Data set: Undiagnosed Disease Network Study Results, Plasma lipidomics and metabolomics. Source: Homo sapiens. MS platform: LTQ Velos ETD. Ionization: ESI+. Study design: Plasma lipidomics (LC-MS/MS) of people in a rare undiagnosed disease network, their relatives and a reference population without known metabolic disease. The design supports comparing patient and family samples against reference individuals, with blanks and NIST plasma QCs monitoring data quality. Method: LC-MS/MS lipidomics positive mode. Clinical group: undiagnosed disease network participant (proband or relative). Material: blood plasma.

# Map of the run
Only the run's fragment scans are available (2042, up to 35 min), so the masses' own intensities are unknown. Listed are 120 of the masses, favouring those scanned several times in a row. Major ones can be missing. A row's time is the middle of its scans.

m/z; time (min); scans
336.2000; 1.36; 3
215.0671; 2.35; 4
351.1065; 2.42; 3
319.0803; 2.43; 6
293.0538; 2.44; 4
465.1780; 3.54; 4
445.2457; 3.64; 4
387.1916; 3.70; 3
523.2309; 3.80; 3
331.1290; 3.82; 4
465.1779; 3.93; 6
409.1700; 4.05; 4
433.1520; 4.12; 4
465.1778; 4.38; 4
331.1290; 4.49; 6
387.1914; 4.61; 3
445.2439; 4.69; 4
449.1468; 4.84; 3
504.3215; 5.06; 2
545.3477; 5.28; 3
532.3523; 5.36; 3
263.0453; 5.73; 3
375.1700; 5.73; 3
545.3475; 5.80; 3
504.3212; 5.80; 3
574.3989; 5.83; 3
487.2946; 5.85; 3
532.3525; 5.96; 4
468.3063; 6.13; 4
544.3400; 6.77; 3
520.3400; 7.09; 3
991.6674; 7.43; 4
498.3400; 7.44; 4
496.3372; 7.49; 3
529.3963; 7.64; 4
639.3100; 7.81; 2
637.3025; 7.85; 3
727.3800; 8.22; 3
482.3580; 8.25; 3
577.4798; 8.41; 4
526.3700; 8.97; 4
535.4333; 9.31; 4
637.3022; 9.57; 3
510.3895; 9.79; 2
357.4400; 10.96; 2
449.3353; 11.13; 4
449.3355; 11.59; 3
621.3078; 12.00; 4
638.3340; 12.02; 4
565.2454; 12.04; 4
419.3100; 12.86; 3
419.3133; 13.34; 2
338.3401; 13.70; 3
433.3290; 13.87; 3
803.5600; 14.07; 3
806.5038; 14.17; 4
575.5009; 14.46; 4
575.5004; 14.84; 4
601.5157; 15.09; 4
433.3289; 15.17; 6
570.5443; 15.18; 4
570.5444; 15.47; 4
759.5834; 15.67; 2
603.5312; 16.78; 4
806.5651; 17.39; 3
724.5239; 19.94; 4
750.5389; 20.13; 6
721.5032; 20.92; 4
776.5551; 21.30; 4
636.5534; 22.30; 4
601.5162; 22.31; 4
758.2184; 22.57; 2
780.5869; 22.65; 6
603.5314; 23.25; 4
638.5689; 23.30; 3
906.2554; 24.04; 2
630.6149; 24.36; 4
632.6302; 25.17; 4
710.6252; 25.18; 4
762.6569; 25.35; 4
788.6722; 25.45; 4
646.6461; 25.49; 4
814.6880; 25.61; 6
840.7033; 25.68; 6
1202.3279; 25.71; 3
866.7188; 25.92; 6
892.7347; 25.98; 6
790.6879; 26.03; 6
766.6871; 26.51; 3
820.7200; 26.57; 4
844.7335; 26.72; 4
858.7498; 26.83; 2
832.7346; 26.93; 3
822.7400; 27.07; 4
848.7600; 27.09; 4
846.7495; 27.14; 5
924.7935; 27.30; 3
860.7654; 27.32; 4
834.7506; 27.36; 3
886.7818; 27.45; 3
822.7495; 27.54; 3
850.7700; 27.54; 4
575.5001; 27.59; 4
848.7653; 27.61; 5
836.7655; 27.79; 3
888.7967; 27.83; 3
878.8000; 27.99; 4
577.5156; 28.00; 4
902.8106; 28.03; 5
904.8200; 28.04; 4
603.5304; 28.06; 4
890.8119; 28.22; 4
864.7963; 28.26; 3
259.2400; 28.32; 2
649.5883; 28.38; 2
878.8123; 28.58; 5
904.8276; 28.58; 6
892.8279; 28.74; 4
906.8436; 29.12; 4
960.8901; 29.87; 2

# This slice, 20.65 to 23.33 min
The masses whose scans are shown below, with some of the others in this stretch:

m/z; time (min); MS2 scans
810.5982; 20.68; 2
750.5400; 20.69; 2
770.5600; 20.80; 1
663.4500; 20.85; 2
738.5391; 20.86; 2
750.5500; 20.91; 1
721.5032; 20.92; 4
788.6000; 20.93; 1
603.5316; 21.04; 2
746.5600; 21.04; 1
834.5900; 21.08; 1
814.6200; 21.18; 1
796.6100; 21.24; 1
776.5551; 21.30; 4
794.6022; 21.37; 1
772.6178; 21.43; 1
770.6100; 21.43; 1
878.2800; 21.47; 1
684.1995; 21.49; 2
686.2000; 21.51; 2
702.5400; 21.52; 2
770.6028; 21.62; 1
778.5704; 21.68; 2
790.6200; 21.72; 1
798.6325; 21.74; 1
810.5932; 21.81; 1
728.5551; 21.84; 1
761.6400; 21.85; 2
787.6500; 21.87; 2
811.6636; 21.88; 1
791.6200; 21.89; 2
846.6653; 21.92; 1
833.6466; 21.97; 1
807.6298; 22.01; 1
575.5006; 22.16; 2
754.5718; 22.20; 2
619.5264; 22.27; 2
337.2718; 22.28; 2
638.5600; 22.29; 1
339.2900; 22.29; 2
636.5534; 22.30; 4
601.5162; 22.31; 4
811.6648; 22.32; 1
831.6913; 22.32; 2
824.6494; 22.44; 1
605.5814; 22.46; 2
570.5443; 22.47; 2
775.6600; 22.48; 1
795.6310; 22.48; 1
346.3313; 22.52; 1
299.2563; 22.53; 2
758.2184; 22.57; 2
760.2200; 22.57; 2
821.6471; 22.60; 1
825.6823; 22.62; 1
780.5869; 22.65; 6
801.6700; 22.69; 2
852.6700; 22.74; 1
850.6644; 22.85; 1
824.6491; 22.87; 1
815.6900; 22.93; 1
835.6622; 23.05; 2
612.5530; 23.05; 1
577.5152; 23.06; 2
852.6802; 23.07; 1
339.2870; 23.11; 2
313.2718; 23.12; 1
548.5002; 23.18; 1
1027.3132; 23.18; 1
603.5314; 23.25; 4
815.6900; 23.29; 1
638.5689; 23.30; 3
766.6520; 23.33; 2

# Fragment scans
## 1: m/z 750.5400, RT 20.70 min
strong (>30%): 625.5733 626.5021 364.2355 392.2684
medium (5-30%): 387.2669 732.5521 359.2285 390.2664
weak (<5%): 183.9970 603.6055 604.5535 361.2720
Best ion formula, uncertain: C43H77NO7P+. (p = 0.52)

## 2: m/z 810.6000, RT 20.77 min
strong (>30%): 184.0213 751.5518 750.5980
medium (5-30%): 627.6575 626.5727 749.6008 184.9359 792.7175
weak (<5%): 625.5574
Best ion formula, uncertain: C46H85NO8P+. This scan alone may not settle the call.

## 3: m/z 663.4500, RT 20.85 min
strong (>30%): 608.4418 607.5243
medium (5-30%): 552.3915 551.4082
Composition C42H64O4P+; not identified further. This scan alone may not settle the call. Some main peaks are unassigned, so the spectrum may be mixed.

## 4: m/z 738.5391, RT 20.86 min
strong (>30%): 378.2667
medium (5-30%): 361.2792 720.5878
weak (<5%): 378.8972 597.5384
Composition C42H77NO7P+; not identified further. (p = 0.98) Class: Glycerophospholipids. This scan alone may not settle the call.

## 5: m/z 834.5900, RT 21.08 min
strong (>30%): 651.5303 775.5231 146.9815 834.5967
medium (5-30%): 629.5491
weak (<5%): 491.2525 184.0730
Fragments: 775.5231 C43H77NaO8P+, 629.5491 C41H73O4+, 146.9815 C2H5NaO4P+. Best ion formula, uncertain: C46H86NNaO8P+. (p = 0.59) Class: Glycerophospholipids.

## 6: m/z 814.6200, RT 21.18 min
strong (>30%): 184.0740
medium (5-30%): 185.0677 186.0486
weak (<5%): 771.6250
Best ion formula, uncertain: C46H87NO8P+. What was isolated is the M+2 isotope of that ion.

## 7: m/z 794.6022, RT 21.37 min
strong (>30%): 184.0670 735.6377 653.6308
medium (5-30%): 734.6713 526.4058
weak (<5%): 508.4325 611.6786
Composition C46H85NO7P+; not identified further. This scan alone may not settle the call.

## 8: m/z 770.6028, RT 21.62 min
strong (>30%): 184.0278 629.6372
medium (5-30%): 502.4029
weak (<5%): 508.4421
Best ion formula, uncertain: C44H85NO7P+. This scan alone may not settle the call. (p = 0.79)

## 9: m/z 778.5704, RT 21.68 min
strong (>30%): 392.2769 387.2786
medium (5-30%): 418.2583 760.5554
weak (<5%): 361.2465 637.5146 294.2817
Composition C45H81NO7P+; not identified further. This scan alone may not settle the call.

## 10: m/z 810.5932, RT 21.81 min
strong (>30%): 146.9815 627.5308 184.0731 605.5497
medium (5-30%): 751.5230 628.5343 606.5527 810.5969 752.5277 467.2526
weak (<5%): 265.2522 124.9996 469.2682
Precursor loses C3H9N to 751.5230. Best ion formula, uncertain: C44H86NNaO8P+. This scan alone may not settle the call. (p = 0.88)

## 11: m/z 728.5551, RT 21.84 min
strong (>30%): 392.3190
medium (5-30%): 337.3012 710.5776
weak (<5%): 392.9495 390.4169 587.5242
Tentatively the lipid PE 36:1 (C41H80NO8P, [M+H-H2O]+). (p = 0.51)

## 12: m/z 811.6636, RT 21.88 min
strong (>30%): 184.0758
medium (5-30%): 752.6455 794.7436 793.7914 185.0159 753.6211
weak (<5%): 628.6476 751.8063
Probably SM 42:3;O2, C47H91N2O6P, as [M+H]+. (p = 0.81)

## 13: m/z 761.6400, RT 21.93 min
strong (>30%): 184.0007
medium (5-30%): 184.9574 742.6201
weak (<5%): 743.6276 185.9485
Tentatively the lipid SM 38:1;O2 (C43H87N2O6P, [M+H]+). What was isolated is the M+2 isotope of that ion. (p = 0.61)

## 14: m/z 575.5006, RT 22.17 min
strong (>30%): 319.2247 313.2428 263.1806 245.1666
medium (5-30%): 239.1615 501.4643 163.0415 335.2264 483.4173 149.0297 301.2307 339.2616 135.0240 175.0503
Fragment formulas: 501.4643 C34H61O2+, 319.2247 C20H31O3+. Best ion formula, uncertain: C37H67O4+.

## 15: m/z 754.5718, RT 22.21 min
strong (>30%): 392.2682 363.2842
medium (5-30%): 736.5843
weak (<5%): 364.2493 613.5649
Best ion formula, uncertain: C43H81NO7P+. (p = 0.74)

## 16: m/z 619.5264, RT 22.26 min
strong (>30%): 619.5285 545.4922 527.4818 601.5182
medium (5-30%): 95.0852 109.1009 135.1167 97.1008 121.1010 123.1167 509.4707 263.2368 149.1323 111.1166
Precursor loses H2O to 601.5182. Assigned ions: 601.5182 C39H69O4+, 545.4922 C36H65O3+, 527.4818 C36H63O2+, 135.1167 C10H15+, 109.1009 C8H13+, 95.0852 C7H11+. Best ion formula, uncertain: C39H71O5+.

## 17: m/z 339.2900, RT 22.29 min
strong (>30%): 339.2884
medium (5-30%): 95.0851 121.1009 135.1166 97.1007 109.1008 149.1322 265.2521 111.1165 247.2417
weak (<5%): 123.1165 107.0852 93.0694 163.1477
Small ions: 135.1166 C10H15+, 121.1009 C9H13+, 109.1008 C8H13+, 97.1007 C7H13+, 95.0851 C7H11+.

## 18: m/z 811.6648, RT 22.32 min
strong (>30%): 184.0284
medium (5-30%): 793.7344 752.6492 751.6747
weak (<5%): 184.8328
Probably SM 42:3;O2, C47H91N2O6P, as [M+H]+. This scan alone may not settle the call. (p = 0.85)

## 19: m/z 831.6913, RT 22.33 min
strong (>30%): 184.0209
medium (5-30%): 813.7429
Best ion formula, uncertain: C47H96N2O7P+. This scan alone may not settle the call.

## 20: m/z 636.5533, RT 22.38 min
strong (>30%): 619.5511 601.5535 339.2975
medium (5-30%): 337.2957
Best ion formula, uncertain: C39H74NO5+. This scan alone may not settle the call. (p = 0.81)

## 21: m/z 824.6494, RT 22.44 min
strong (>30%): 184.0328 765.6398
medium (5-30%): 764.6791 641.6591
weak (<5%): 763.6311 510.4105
Best ion formula, uncertain: C48H91NO7P+. This scan alone may not settle the call.

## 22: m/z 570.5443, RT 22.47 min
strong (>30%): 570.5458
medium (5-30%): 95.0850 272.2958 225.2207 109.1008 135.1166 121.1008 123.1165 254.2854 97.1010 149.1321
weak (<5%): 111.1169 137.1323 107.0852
Small ions: 135.1166 C10H15+, 123.1165 C9H15+, 121.1008 C9H13+, 109.1008 C8H13+, 95.0850 C7H11+.

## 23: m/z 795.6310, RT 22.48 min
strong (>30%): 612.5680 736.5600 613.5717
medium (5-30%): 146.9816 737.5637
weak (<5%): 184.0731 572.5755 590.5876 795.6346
Precursor loses C3H9N to 736.5600. Assigned product ions: 736.5600 C41H80NNaO6P+, 146.9816 C2H5NaO4P+. Likely formula C44H89N2O6P ([M+Na]+, ion C44H89N2NaO6P+). (p = 0.78) Class: Sphingolipids.

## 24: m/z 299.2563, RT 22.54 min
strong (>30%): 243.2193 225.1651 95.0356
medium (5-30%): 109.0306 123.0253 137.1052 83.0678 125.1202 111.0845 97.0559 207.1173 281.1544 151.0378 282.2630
Composition C18H35O3+; not identified further. This scan alone may not settle the call. Some main peaks are unassigned, so the spectrum may be mixed.

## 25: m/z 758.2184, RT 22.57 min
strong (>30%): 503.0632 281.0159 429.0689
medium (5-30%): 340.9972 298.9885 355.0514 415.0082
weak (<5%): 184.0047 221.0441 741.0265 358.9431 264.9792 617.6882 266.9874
Reads as siloxane background ion. This scan alone may not settle the call. (p = 0.93)

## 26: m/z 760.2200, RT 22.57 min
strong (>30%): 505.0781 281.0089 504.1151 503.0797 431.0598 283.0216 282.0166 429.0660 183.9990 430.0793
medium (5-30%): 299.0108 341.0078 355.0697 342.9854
Reads as siloxane background ion. This scan alone may not settle the call. (p = 0.93)

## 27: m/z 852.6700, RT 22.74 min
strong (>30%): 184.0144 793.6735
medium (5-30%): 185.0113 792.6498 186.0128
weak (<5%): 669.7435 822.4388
Precursor loses C2H4O2 to 792.6498. Best ion formula, uncertain: C50H93NO7P+. What was isolated is the M+2 isotope of that ion. (p = 0.64)

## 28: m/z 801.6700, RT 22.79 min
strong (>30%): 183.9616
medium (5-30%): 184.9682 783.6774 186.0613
Best ion formula, uncertain: C46H92N2O6P+. What was isolated is the M+2 isotope of that ion.

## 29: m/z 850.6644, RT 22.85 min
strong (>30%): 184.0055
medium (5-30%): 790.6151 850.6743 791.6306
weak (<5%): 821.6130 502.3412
Composition C50H93NO7P+; not identified further. This scan alone may not settle the call.

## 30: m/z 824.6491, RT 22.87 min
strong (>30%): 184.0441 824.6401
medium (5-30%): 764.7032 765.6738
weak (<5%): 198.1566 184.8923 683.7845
Best ion formula, uncertain: C48H91NO7P+. This scan alone may not settle the call.

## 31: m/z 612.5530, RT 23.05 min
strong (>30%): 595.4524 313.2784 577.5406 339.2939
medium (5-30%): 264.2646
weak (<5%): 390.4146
Composition C37H74NO5+; not identified further. This scan alone may not settle the call.

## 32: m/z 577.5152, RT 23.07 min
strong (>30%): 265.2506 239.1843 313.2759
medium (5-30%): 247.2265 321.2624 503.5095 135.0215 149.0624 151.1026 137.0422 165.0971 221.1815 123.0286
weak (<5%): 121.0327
Best ion formula, uncertain: C37H69O4+.

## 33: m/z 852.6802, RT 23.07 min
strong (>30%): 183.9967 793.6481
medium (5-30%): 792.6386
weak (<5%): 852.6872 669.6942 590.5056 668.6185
Composition C50H95NO7P+; not identified further. This scan alone may not settle the call. Some main peaks are unassigned, so the spectrum may be mixed.

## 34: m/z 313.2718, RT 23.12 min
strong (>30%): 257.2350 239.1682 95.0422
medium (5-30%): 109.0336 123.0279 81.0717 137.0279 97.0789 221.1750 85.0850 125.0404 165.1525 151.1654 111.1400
Composition C19H37O3+; not identified further. This scan alone may not settle the call. Some main peaks are unassigned, so the spectrum may be mixed.

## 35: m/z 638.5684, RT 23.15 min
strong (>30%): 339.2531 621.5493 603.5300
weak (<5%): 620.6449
Best ion formula, uncertain: C39H76NO5+.

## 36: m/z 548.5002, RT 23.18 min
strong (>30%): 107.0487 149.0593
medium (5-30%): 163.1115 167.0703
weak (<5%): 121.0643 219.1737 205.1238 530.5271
Fragment formulas: 167.0703 C9H11O3+, 163.1115 C11H15O+, 149.0593 C9H9O2+, 107.0487 C7H7O+. Likely Irganox 1076, CCCCCCCCCCCCCCCCCCOC(=O)CCc1cc(C(C)(C)C)c(O)c(C(C)(C)C)c1 or a close isomer (C35H62O3, [M+NH4]+). (p = 0.81) Class: Fatty Acyls.

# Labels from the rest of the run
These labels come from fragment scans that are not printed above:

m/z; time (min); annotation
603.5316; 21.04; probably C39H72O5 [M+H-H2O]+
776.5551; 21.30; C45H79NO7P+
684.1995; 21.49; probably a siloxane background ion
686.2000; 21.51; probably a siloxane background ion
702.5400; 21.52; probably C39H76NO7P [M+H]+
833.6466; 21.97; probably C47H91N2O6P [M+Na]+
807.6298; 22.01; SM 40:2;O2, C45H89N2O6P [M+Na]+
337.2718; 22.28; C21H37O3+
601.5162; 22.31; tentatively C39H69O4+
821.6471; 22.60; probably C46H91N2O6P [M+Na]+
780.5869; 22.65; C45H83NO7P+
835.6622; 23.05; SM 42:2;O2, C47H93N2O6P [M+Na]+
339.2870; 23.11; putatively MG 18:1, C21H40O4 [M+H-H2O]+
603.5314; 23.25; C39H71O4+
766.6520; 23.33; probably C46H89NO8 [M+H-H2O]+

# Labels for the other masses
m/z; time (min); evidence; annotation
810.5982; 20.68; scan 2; tentatively C46H85NO8P+
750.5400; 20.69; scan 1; tentatively C43H77NO7P+
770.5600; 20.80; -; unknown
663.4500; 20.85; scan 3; probably C42H64O4P+ (the spectrum may be mixed)
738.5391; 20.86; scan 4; probably C42H77NO7P+
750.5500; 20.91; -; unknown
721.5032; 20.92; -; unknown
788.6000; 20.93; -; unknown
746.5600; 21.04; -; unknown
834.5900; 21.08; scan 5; tentatively C46H86NNaO8P+
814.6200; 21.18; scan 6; perhaps an isotope peak of C46H87NO8P+
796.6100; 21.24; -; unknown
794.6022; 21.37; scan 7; probably C46H85NO7P+
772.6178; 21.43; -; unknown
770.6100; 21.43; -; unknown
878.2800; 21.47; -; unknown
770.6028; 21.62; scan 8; tentatively C44H85NO7P+
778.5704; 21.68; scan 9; probably C45H81NO7P+
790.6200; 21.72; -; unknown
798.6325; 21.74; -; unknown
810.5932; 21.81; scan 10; tentatively C44H86NNaO8P+
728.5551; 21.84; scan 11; tentatively PE 36:1, C41H80NO8P [M+H-H2O]+
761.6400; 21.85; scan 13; perhaps an isotope peak of C43H88N2O6P+
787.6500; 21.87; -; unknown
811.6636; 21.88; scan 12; likely SM 42:3;O2, C47H91N2O6P [M+H]+
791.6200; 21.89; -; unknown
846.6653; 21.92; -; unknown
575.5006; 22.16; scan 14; tentatively C37H67O4+
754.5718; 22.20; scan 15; tentatively C43H81NO7P+
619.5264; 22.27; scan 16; tentatively C39H71O5+
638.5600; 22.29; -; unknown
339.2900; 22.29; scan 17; unknown
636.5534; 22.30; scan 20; tentatively C39H74NO5+
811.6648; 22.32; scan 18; likely SM 42:3;O2, C47H91N2O6P [M+H]+
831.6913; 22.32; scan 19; tentatively C47H96N2O7P+
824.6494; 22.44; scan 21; tentatively C48H91NO7P+
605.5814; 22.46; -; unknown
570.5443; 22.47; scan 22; unknown
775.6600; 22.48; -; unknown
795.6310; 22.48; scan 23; probably C44H89N2O6P [M+Na]+
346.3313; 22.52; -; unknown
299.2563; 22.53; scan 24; probably C18H35O3+ (the spectrum may be mixed)
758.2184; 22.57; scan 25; probably a siloxane background ion
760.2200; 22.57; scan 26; probably a siloxane background ion
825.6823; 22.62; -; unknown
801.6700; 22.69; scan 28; perhaps an isotope peak of C46H92N2O6P+
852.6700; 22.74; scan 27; perhaps an isotope peak of C50H93NO7P+
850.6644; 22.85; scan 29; probably C50H93NO7P+
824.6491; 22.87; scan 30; tentatively C48H91NO7P+
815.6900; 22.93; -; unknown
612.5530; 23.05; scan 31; probably C37H74NO5+
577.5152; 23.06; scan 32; tentatively C37H69O4+
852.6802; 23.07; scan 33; probably C50H95NO7P+ (the spectrum may be mixed)
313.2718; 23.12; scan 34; probably C19H37O3+ (the spectrum may be mixed)
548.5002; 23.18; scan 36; likely Irganox 1076 or an isomer, C35H62O3 [M+NH4]+, usually a lab contaminant
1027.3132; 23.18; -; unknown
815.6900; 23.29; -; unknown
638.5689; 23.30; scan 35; tentatively C39H76NO5+